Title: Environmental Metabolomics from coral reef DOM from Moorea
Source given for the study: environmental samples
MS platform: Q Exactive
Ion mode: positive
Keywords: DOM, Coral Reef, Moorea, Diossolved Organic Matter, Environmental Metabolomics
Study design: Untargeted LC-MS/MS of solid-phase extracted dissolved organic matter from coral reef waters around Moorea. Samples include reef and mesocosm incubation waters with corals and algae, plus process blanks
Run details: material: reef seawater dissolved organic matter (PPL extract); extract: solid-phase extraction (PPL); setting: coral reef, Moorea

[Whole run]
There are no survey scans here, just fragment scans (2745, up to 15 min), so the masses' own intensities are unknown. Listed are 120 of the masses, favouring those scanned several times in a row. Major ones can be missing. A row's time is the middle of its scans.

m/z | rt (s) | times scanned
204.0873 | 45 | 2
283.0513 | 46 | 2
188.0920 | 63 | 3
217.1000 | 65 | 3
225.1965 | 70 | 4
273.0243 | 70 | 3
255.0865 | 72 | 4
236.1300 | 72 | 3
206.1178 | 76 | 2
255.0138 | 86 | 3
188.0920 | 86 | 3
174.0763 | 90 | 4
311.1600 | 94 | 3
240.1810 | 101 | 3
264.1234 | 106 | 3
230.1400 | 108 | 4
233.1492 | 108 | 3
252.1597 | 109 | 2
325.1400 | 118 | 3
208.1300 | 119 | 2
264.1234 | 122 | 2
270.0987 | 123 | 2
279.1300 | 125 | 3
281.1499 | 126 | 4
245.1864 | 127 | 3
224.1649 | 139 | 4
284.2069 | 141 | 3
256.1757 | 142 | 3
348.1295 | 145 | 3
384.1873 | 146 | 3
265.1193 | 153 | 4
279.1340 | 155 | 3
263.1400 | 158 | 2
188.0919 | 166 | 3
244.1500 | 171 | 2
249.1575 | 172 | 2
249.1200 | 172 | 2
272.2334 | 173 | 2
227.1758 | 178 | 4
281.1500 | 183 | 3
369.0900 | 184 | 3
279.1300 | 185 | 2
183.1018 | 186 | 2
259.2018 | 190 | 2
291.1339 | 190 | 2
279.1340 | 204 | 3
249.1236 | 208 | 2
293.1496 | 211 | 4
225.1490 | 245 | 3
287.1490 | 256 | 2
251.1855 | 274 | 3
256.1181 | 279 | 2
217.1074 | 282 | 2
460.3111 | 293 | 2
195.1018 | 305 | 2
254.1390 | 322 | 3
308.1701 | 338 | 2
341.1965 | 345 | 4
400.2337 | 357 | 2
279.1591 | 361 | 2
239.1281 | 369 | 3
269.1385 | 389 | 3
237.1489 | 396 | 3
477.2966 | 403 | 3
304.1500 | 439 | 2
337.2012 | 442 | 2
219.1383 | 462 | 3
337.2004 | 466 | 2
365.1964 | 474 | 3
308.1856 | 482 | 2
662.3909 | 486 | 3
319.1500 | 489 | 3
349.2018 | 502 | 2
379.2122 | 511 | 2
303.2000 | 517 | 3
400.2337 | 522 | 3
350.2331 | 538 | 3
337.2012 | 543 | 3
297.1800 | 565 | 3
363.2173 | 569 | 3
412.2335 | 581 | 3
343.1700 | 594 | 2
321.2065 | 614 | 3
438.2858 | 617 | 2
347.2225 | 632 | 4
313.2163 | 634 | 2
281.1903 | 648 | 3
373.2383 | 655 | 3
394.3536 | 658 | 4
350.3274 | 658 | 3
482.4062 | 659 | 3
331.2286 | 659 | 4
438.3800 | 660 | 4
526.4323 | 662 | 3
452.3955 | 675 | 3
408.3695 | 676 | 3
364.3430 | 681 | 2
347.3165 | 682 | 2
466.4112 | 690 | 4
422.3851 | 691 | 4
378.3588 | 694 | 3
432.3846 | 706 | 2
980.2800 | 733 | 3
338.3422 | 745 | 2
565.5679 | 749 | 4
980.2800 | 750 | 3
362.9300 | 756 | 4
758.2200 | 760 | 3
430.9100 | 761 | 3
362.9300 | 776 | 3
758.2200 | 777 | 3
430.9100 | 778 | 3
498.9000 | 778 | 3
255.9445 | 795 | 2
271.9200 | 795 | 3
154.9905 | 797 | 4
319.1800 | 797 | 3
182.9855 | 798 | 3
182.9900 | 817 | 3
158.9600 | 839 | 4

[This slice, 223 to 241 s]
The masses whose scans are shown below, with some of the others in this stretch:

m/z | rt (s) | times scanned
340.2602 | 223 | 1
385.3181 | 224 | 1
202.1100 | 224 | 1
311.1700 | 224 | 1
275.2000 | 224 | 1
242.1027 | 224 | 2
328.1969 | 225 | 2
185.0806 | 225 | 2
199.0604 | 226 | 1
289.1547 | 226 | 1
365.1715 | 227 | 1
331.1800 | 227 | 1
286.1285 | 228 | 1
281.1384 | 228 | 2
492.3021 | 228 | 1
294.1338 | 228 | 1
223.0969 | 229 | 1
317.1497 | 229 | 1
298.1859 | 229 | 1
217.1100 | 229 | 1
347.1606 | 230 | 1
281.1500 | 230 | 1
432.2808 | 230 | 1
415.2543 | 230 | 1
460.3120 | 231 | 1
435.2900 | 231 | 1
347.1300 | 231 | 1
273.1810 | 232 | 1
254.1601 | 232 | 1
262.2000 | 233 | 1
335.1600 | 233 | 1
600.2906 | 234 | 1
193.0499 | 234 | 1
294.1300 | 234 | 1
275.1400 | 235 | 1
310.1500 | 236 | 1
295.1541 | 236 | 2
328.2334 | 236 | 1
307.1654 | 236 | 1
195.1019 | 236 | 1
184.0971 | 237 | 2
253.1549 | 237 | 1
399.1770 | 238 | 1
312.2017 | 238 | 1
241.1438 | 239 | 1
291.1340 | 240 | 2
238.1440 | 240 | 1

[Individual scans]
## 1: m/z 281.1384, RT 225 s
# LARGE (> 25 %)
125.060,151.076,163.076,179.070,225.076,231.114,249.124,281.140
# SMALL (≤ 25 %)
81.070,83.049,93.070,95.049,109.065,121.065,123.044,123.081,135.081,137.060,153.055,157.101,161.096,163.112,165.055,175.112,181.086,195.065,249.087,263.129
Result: C15H21O5+; most likely C15H20O5 as [M+H]+. No structure assigned. Estimated probability 0.89.
Assigned peaks: m/z 81.070 C6H9+ | m/z 83.049 C5H7O+ | m/z 93.070 C7H9+ | m/z 95.049 C6H7O+ | m/z 109.065 C7H9O+ | m/z 121.065 C8H9O+ | m/z 123.044 C7H7O2+ | m/z 123.081 C8H11O+ | m/z 125.060 C7H9O2+ | m/z 135.081 C9H11O+ | m/z 137.060 C8H9O2+ | m/z 151.076 C9H11O2+ | m/z 153.055 C8H9O3+ | m/z 157.101 C12H13+ | m/z 161.096 C11H13O+ | m/z 163.076 C10H11O2+ | m/z 163.112 C11H15O+ | m/z 165.055 C9H9O3+ | m/z 175.112 C12H15O+ | m/z 179.070 C10H11O3+ | m/z 181.086 C10H13O3+ | m/z 195.065 C10H11O4+ (loss of C5H10O) | m/z 225.076 C11H13O5+ (loss of C4H8) | m/z 281.140 C15H21O5+ precursor

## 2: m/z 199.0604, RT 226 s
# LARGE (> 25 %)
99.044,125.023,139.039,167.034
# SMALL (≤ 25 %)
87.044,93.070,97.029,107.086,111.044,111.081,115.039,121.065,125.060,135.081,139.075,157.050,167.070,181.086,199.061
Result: Ion formula C9H11O5+; adduct and structure open. Estimated probability 1.00.
Assigned peaks: m/z 87.044 C4H7O2+ | m/z 99.044 C5H7O2+ | m/z 115.039 C5H7O3+ (loss of C4H4O2) | m/z 125.023 C6H5O3+ (loss of C3H6O2) | m/z 139.039 C7H7O3+ (loss of C2H4O2) | m/z 157.050 C7H9O4+ (loss of C2H2O) | m/z 167.034 C8H7O4+ (loss of CH4O) | m/z 199.061 C9H11O5+ precursor

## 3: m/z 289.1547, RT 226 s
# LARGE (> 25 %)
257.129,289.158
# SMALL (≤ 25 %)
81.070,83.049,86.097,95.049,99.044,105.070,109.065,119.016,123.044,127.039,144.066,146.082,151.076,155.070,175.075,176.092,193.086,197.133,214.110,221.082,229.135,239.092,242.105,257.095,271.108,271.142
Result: Precursor loses CH4O to 257.129. Tentative formulas, best first: C16H21N2O3+ 0.73. The first would be C16H20N2O3 as [M+H]+. Under C16H21N2O3+: peaks explained: 257.129 C15H17N2O2+, 193.086 C11H13O3+, 146.082 C6H12NO3+, 127.039 C6H7O3+. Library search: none.

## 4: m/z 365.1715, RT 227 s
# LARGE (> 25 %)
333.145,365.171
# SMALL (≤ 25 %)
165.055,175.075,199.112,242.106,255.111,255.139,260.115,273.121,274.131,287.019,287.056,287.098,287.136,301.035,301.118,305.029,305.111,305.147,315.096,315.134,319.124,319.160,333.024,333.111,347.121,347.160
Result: Ion formula C18H25N2O6+; adduct and structure open. Estimated probability 0.91.
Assigned peaks: m/z 301.118 C16H17N2O4+ | m/z 315.134 C17H19N2O4+ | m/z 333.145 C17H21N2O5+ (loss of CH4O) | m/z 347.160 C18H23N2O5+ (loss of H2O) | m/z 365.171 C18H25N2O6+ precursor

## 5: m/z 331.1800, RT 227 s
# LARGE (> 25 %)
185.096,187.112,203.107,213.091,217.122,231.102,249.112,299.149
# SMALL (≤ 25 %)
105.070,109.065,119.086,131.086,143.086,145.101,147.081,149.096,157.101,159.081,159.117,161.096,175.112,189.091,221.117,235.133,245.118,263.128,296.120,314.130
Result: Fragments with one fitting formula: 159.117 C12H15+, 157.101 C12H13+, 149.096 C10H13O+, 143.086 C11H11+, 119.086 C9H11+, 109.065 C7H9O+, 105.070 C8H9+. No formula scored well. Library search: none.

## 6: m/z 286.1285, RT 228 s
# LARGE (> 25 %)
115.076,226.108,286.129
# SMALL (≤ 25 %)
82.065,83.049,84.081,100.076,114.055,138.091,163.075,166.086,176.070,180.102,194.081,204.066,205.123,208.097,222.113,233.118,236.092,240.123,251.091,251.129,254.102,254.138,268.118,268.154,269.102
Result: Ion formula C13H20NO6+; adduct and structure open. Estimated probability 0.99.
Assigned peaks: m/z 82.065 C5H8N+ | m/z 115.076 C6H11O2+ | m/z 166.086 C9H12NO2+ | m/z 194.081 C10H12NO3+ (loss of C3H8O3) | m/z 208.097 C11H14NO3+ (loss of C2H6O3) | m/z 226.108 C11H16NO4+ (loss of C2H4O2) | m/z 236.092 C12H14NO4+ | m/z 254.102 C12H16NO5+ (loss of CH4O) | m/z 268.118 C13H18NO5+ (loss of H2O) | m/z 286.129 C13H20NO6+ precursor

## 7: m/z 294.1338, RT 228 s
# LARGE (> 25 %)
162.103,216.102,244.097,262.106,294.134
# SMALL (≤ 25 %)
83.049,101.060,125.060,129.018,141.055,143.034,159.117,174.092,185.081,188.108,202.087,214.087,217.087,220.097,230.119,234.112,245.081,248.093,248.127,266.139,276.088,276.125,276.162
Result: C15H20NO5+; most likely C15H19NO5 as [M+H]+. No structure assigned. Estimated probability 0.82.
Assigned peaks: m/z 83.049 C5H7O+ | m/z 101.060 C5H9O2+ | m/z 129.018 C5H5O4+ | m/z 141.055 C7H9O3+ | m/z 143.034 C6H7O4+ | m/z 174.092 C11H12NO+ | m/z 185.081 C9H13O4+ | m/z 188.108 C12H14NO+ | m/z 202.087 C12H12NO2+ (loss of C3H8O3) | m/z 214.087 C13H12NO2+ | m/z 216.102 C13H14NO2+ (loss of C2H6O3) | m/z 217.087 C13H13O3+ (loss of C2H7NO2) | m/z 220.097 C12H14NO3+ (loss of C3H6O2) | m/z 234.112 C13H16NO3+ (loss of C2H4O2) | m/z 244.097 C14H14NO3+ | m/z 245.081 C14H13O4+ | m/z 266.139 C14H20NO4+ (loss of CO) | m/z 294.134 C15H20NO5+ precursor

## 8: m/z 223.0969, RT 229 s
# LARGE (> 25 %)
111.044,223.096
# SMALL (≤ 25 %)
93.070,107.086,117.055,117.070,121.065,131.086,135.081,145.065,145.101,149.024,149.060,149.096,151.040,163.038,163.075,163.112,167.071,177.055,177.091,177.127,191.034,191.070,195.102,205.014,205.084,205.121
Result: Ion formula C12H15O4+; adduct and structure open. Estimated probability 1.00.
Assigned peaks: m/z 93.070 C7H9+ | m/z 107.086 C8H11+ | m/z 111.044 C6H7O2+ | m/z 117.055 C5H9O3+ | m/z 117.070 C9H9+ | m/z 121.065 C8H9O+ | m/z 135.081 C9H11O+ (loss of C3H4O3) | m/z 145.065 C10H9O+ (loss of C2H6O3) | m/z 149.024 C8H5O3+ (loss of C4H10O) | m/z 149.060 C9H9O2+ (loss of C3H6O2) | m/z 149.096 C10H13O+ (loss of C2H2O3) | m/z 151.040 C8H7O3+ (loss of C4H8O) | m/z 163.038 C9H7O3+ (loss of C3H8O) | m/z 163.075 C10H11O2+ (loss of C2H4O2) | m/z 167.071 C9H11O3+ (loss of C3H4O) | m/z 177.055 C10H9O3+ (loss of C2H6O) | m/z 177.091 C11H13O2+ (loss of CH2O2) | m/z 191.070 C11H11O3+ (loss of CH4O) | m/z 195.102 C11H15O3+ (loss of CO) | m/z 223.096 C12H15O4+ precursor

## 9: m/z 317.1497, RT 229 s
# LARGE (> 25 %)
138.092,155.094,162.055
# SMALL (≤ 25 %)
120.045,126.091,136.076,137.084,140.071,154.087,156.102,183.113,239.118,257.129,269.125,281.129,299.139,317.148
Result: Ion formula C17H21N2O4+; adduct and structure open. Estimated probability 1.00.
Assigned peaks: m/z 138.092 C8H12NO+ | m/z 140.071 C7H10NO2+ | m/z 154.087 C8H12NO2+ | m/z 156.102 C8H14NO2+ | m/z 162.055 C9H8NO2+ | m/z 299.139 C17H19N2O3+ (loss of H2O) | m/z 317.148 C17H21N2O4+ precursor

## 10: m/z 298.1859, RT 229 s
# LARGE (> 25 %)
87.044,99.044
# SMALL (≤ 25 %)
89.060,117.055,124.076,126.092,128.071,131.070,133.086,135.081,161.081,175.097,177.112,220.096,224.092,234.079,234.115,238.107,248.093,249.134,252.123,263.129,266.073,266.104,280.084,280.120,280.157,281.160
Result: C12H28NO7+; most likely C12H24O7 as [M+NH4]+. No structure assigned. Estimated probability 0.98.
Assigned peaks: m/z 87.044 C4H7O2+ | m/z 89.060 C4H9O2+ | m/z 99.044 C5H7O2+ | m/z 117.055 C5H9O3+ | m/z 131.070 C6H11O3+ | m/z 133.086 C6H13O3+ | m/z 161.081 C7H13O4+ | m/z 249.134 C11H21O6+ | m/z 281.160 C12H25O7+ (loss of NH3)

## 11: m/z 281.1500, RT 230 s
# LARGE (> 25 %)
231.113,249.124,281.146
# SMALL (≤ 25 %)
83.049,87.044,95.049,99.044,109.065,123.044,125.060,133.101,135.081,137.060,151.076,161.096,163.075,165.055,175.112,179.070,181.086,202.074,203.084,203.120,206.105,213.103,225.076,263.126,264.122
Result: Best ion formula, uncertain: C14H21N2O4+. Estimated probability 0.70.
Assigned peaks: m/z 95.049 C6H7O+ | m/z 99.044 C5H7O2+ | m/z 125.060 C7H9O2+ | m/z 151.076 C9H11O2+ | m/z 163.075 C10H11O2+ | m/z 179.070 C10H11O3+ | m/z 181.086 C10H13O3+ | m/z 213.103 C13H13N2O+ | m/z 231.113 C13H15N2O2+ | m/z 249.124 C13H17N2O3+ (loss of CH4O)

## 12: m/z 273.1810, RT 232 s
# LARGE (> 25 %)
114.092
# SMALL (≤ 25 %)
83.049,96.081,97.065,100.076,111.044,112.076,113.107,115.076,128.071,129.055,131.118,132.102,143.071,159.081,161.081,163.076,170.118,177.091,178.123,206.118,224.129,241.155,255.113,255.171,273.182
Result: C13H25N2O4+; most likely C13H24N2O4 as [M+H]+. No structure assigned. Estimated probability 0.99. Likely class: Fatty Acyls.
Assigned peaks: m/z 96.081 C6H10N+ | m/z 111.044 C6H7O2+ | m/z 114.092 C6H12NO+ | m/z 115.076 C6H11O2+ | m/z 131.118 C6H15N2O+ | m/z 206.118 C12H16NO2+ | m/z 224.129 C12H18NO3+ | m/z 241.155 C12H21N2O3+ (loss of CH4O) | m/z 273.182 C13H25N2O4+ precursor
Structure candidates for C13H24N2O4 [M+H]+, most likely first: NC(=O)CCCCCNC(=O)CCCCCC(=O)O (in silico): 0.07 | COC(=O)CCCCC(=O)NCCCCCC(N)=O (in silico): 0.05 | something else: 0.88

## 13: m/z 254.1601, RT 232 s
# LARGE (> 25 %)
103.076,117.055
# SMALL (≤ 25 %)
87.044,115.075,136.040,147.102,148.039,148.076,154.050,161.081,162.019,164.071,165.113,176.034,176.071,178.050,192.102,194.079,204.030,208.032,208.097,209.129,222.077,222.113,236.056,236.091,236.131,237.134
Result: C10H24NO6+; most likely C10H20O6 as [M+NH4]+. No structure assigned. Estimated probability 0.97. Likely class: Carboxylic acids and derivatives.
Assigned peaks: m/z 103.076 C5H11O2+ | m/z 117.055 C5H9O3+ | m/z 237.134 C10H21O6+ (loss of NH3)
Structure candidates for C10H20O6 [M+NH4]+, most likely first: 2-[2-(2-methoxyethoxy)ethoxy]ethyl 2-methoxyacetate, COCCOCCOCCOC(=O)COC: 0.15 | methyl 2-[2-[2-(2-methoxyethoxy)ethoxy]ethoxy]acetate, COCCOCCOCCOCC(=O)OC: 0.13 | COCCOCCOCCOC(=O)C(C)O (in silico): 0.12 | something else: 0.60

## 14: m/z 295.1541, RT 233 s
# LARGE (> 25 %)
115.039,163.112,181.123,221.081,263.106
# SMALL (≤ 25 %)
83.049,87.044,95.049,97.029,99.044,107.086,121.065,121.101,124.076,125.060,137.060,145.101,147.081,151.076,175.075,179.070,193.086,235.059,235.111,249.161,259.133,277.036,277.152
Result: Precursor loses C5H8O4 to 163.112. Fragments with one fitting formula: 163.112 C11H15O+, 151.076 C9H11O2+, 137.060 C8H9O2+, 125.060 C7H9O2+, 124.076 C7H10NO+, 121.101 C9H13+, 121.065 C8H9O+, 115.039 C5H7O3+, 97.029 C5H5O2+, 95.049 C6H7O+, 87.044 C4H7O2+, 83.049 C5H7O+. Tentative formulas, best first: C16H23O5+ 0.30. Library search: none.

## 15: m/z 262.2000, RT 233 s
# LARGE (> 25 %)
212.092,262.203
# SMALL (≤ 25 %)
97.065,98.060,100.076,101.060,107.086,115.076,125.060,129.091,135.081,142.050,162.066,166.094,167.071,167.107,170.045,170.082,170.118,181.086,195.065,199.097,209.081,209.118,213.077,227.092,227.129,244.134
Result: Fragments with one fitting formula: 129.091 C7H13O2+, 115.076 C6H11O2+, 101.060 C5H9O2+, 100.076 C5H10NO+. No formula scored well. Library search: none.

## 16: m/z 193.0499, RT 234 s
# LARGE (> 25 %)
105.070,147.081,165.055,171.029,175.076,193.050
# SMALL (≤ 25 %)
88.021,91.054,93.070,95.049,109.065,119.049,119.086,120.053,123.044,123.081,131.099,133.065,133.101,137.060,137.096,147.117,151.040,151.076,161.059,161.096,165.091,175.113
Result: Ion formula C10H9O4+; adduct and structure open. Estimated probability 1.00.
Assigned peaks: m/z 91.054 C7H7+ | m/z 93.070 C7H9+ (loss of C3O4) | m/z 95.049 C6H7O+ (loss of C4H2O3) | m/z 105.070 C8H9+ (loss of C2O4) | m/z 109.065 C7H9O+ (loss of C3O3) | m/z 119.049 C8H7O+ (loss of C2H2O3) | m/z 123.044 C7H7O2+ (loss of C3H2O2) | m/z 137.060 C8H9O2+ (loss of C2O2) | m/z 151.040 C8H7O3+ (loss of C2H2O) | m/z 165.055 C9H9O3+ (loss of CO) | m/z 193.050 C10H9O4+ precursor

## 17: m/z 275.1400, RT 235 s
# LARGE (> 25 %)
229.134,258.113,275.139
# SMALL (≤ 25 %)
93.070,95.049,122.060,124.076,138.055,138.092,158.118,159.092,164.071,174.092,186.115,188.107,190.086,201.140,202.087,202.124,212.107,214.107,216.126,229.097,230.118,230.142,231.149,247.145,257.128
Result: Ion formula C15H19N2O3+; adduct and structure open. Estimated probability 0.98.
Assigned peaks: m/z 138.055 C7H8NO2+ | m/z 138.092 C8H12NO+ | m/z 164.071 C9H10NO2+ | m/z 188.107 C12H14NO+ (loss of C3H5NO2) | m/z 202.087 C12H12NO2+ (loss of C3H7NO) | m/z 229.134 C14H17N2O+ (loss of CH2O2) | m/z 230.118 C14H16NO2+ (loss of CH3NO) | m/z 230.142 C14H18N2O+• | m/z 257.128 C15H17N2O2+ (loss of H2O) | m/z 258.113 C15H16NO3+ (loss of NH3) | m/z 275.139 C15H19N2O3+ precursor

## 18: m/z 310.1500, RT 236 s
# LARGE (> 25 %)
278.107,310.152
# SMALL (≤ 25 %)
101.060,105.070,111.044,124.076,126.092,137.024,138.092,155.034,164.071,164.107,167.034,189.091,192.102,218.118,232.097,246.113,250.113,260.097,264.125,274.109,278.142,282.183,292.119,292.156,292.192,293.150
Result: Ion formula C12H24NO8+; adduct and structure open. This scan alone may not settle the call.

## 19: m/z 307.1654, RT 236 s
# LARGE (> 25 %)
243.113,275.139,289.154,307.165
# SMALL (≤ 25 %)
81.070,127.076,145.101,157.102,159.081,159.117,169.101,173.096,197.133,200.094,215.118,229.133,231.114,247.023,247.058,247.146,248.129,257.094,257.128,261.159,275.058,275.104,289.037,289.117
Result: Best ion formula, uncertain: C16H23N2O4+. Estimated probability 0.52.
Assigned peaks: m/z 81.070 C6H9+ | m/z 127.076 C7H11O2+ | m/z 157.102 C12H13+ | m/z 159.081 C11H11O+ | m/z 159.117 C12H15+ | m/z 169.101 C13H13+ | m/z 173.096 C12H13O+ | m/z 197.133 C15H17+ | m/z 215.118 C13H15N2O+ (loss of C3H8O3) | m/z 229.133 C14H17N2O+ (loss of C2H6O3) | m/z 243.113 C14H15N2O2+ | m/z 248.129 C14H18NO3+ (loss of C2H5NO) | m/z 257.128 C15H17N2O2+ | m/z 275.139 C15H19N2O3+ (loss of CH4O) | m/z 307.165 C16H23N2O4+ precursor

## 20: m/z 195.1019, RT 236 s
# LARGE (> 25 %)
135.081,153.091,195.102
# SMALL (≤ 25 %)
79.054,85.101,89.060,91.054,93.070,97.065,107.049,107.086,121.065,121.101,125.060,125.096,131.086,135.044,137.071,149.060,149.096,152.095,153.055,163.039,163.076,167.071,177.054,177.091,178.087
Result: Ion formula C11H15O3+; adduct and structure open. Estimated probability 1.00.
Assigned peaks: m/z 79.054 C6H7+ | m/z 91.054 C7H7+ | m/z 93.070 C7H9+ | m/z 97.065 C6H9O+ (loss of C5H6O2) | m/z 107.049 C7H7O+ (loss of C4H8O2) | m/z 107.086 C8H11+ (loss of C3H4O3) | m/z 121.065 C8H9O+ (loss of C3H6O2) | m/z 121.101 C9H13+ (loss of C2H2O3) | m/z 125.060 C7H9O2+ (loss of C4H6O) | m/z 125.096 C8H13O+ (loss of C3H2O2) | m/z 135.044 C8H7O2+ (loss of C3H8O) | m/z 135.081 C9H11O+ (loss of C2H4O2) | m/z 149.060 C9H9O2+ (loss of C2H6O) | m/z 149.096 C10H13O+ (loss of CH2O2) | m/z 153.055 C8H9O3+ (loss of C3H6) | m/z 153.091 C9H13O2+ (loss of C2H2O) | m/z 163.076 C10H11O2+ (loss of CH4O) | m/z 167.071 C9H11O3+ (loss of C2H4) | m/z 177.091 C11H13O2+ (loss of H2O) | m/z 195.102 C11H15O3+ precursor

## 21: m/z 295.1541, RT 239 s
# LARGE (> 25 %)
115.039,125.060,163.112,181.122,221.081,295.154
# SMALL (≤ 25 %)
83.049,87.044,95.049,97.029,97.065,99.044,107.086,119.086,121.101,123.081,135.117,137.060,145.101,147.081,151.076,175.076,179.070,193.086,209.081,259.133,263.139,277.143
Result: C16H23O5+; most likely C16H22O5 as [M+H]+. No structure assigned. Estimated probability 0.94.
Assigned peaks: m/z 83.049 C5H7O+ | m/z 95.049 C6H7O+ | m/z 97.029 C5H5O2+ | m/z 115.039 C5H7O3+ | m/z 121.101 C9H13+ | m/z 125.060 C7H9O2+ | m/z 137.060 C8H9O2+ | m/z 151.076 C9H11O2+ | m/z 163.112 C11H15O+ | m/z 175.076 C11H11O2+ | m/z 179.070 C10H11O3+ | m/z 181.122 C11H17O2+ | m/z 193.086 C11H13O3+ | m/z 221.081 C12H13O4+ (loss of C4H10O) | m/z 277.143 C16H21O4+ (loss of H2O) | m/z 295.154 C16H23O5+ precursor

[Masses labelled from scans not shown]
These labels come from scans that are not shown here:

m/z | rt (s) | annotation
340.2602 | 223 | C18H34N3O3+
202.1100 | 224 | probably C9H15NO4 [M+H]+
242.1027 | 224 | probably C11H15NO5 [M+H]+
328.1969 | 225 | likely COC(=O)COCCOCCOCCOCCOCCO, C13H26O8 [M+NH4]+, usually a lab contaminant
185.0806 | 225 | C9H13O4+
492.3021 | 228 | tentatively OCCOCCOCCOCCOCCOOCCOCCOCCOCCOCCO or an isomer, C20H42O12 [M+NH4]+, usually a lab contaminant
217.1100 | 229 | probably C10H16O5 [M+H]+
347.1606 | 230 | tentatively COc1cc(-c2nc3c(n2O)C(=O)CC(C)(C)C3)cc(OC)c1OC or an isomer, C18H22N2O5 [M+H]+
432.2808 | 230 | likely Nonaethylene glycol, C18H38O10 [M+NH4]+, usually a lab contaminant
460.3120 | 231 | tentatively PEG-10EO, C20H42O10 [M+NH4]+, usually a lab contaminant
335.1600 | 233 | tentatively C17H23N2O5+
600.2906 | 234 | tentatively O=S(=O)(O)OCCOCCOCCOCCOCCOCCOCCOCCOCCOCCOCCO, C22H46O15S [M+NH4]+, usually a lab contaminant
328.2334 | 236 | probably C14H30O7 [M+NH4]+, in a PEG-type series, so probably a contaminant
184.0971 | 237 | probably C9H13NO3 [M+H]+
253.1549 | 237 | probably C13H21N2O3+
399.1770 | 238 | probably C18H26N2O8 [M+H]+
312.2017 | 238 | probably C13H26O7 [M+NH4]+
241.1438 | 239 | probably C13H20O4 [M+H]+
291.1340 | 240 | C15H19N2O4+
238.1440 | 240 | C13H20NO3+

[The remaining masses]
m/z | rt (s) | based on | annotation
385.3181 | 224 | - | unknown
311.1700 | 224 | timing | probably [M+H]+ of the molecule that gives 328.1969 (likely COC(=O)COCCOCCOCCOCCOCCO), usually a lab contaminant
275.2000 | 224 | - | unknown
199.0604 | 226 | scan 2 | C9H11O5+
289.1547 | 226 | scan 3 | unknown
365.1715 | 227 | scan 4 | C18H25N2O6+
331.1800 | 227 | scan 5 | unknown
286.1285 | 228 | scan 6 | C13H20NO6+
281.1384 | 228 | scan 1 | probably C15H20O5 [M+H]+
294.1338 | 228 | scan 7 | probably C15H19NO5 [M+H]+
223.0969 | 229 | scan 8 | C12H15O4+
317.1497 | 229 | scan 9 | C17H21N2O4+
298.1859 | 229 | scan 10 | probably C12H24O7 [M+NH4]+, in a PEG-type series, so probably a contaminant
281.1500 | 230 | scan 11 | tentatively C14H21N2O4+
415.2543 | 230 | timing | probably [M+H]+ of the molecule that gives 432.2808 (likely Nonaethylene glycol), usually a lab contaminant
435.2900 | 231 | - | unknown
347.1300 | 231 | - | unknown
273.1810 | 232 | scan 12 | probably C13H24N2O4 [M+H]+
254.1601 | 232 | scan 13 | probably C10H20O6 [M+NH4]+, in a PEG-type series, so probably a contaminant
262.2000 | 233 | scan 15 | unknown
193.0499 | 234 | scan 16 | C10H9O4+
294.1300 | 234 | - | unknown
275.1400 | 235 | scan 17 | C15H19N2O3+
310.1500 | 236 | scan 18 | probably C12H24NO8+
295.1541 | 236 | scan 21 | probably C16H22O5 [M+H]+
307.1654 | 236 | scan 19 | tentatively C16H23N2O4+
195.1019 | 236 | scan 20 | C11H15O3+

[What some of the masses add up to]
- At 225 s, 2 masses probably come from one molecule, likely COC(=O)COCCOCCOCCOCCOCCO (C13H26O8), usually a lab contaminant: 328.1969 [M+NH4]+ and 311.1700 [M+H]+.
- At 230 s, 2 masses probably come from one molecule, likely Nonaethylene glycol (C18H38O10), usually a lab contaminant: 432.2808 [M+NH4]+ and 415.2543 [M+H]+.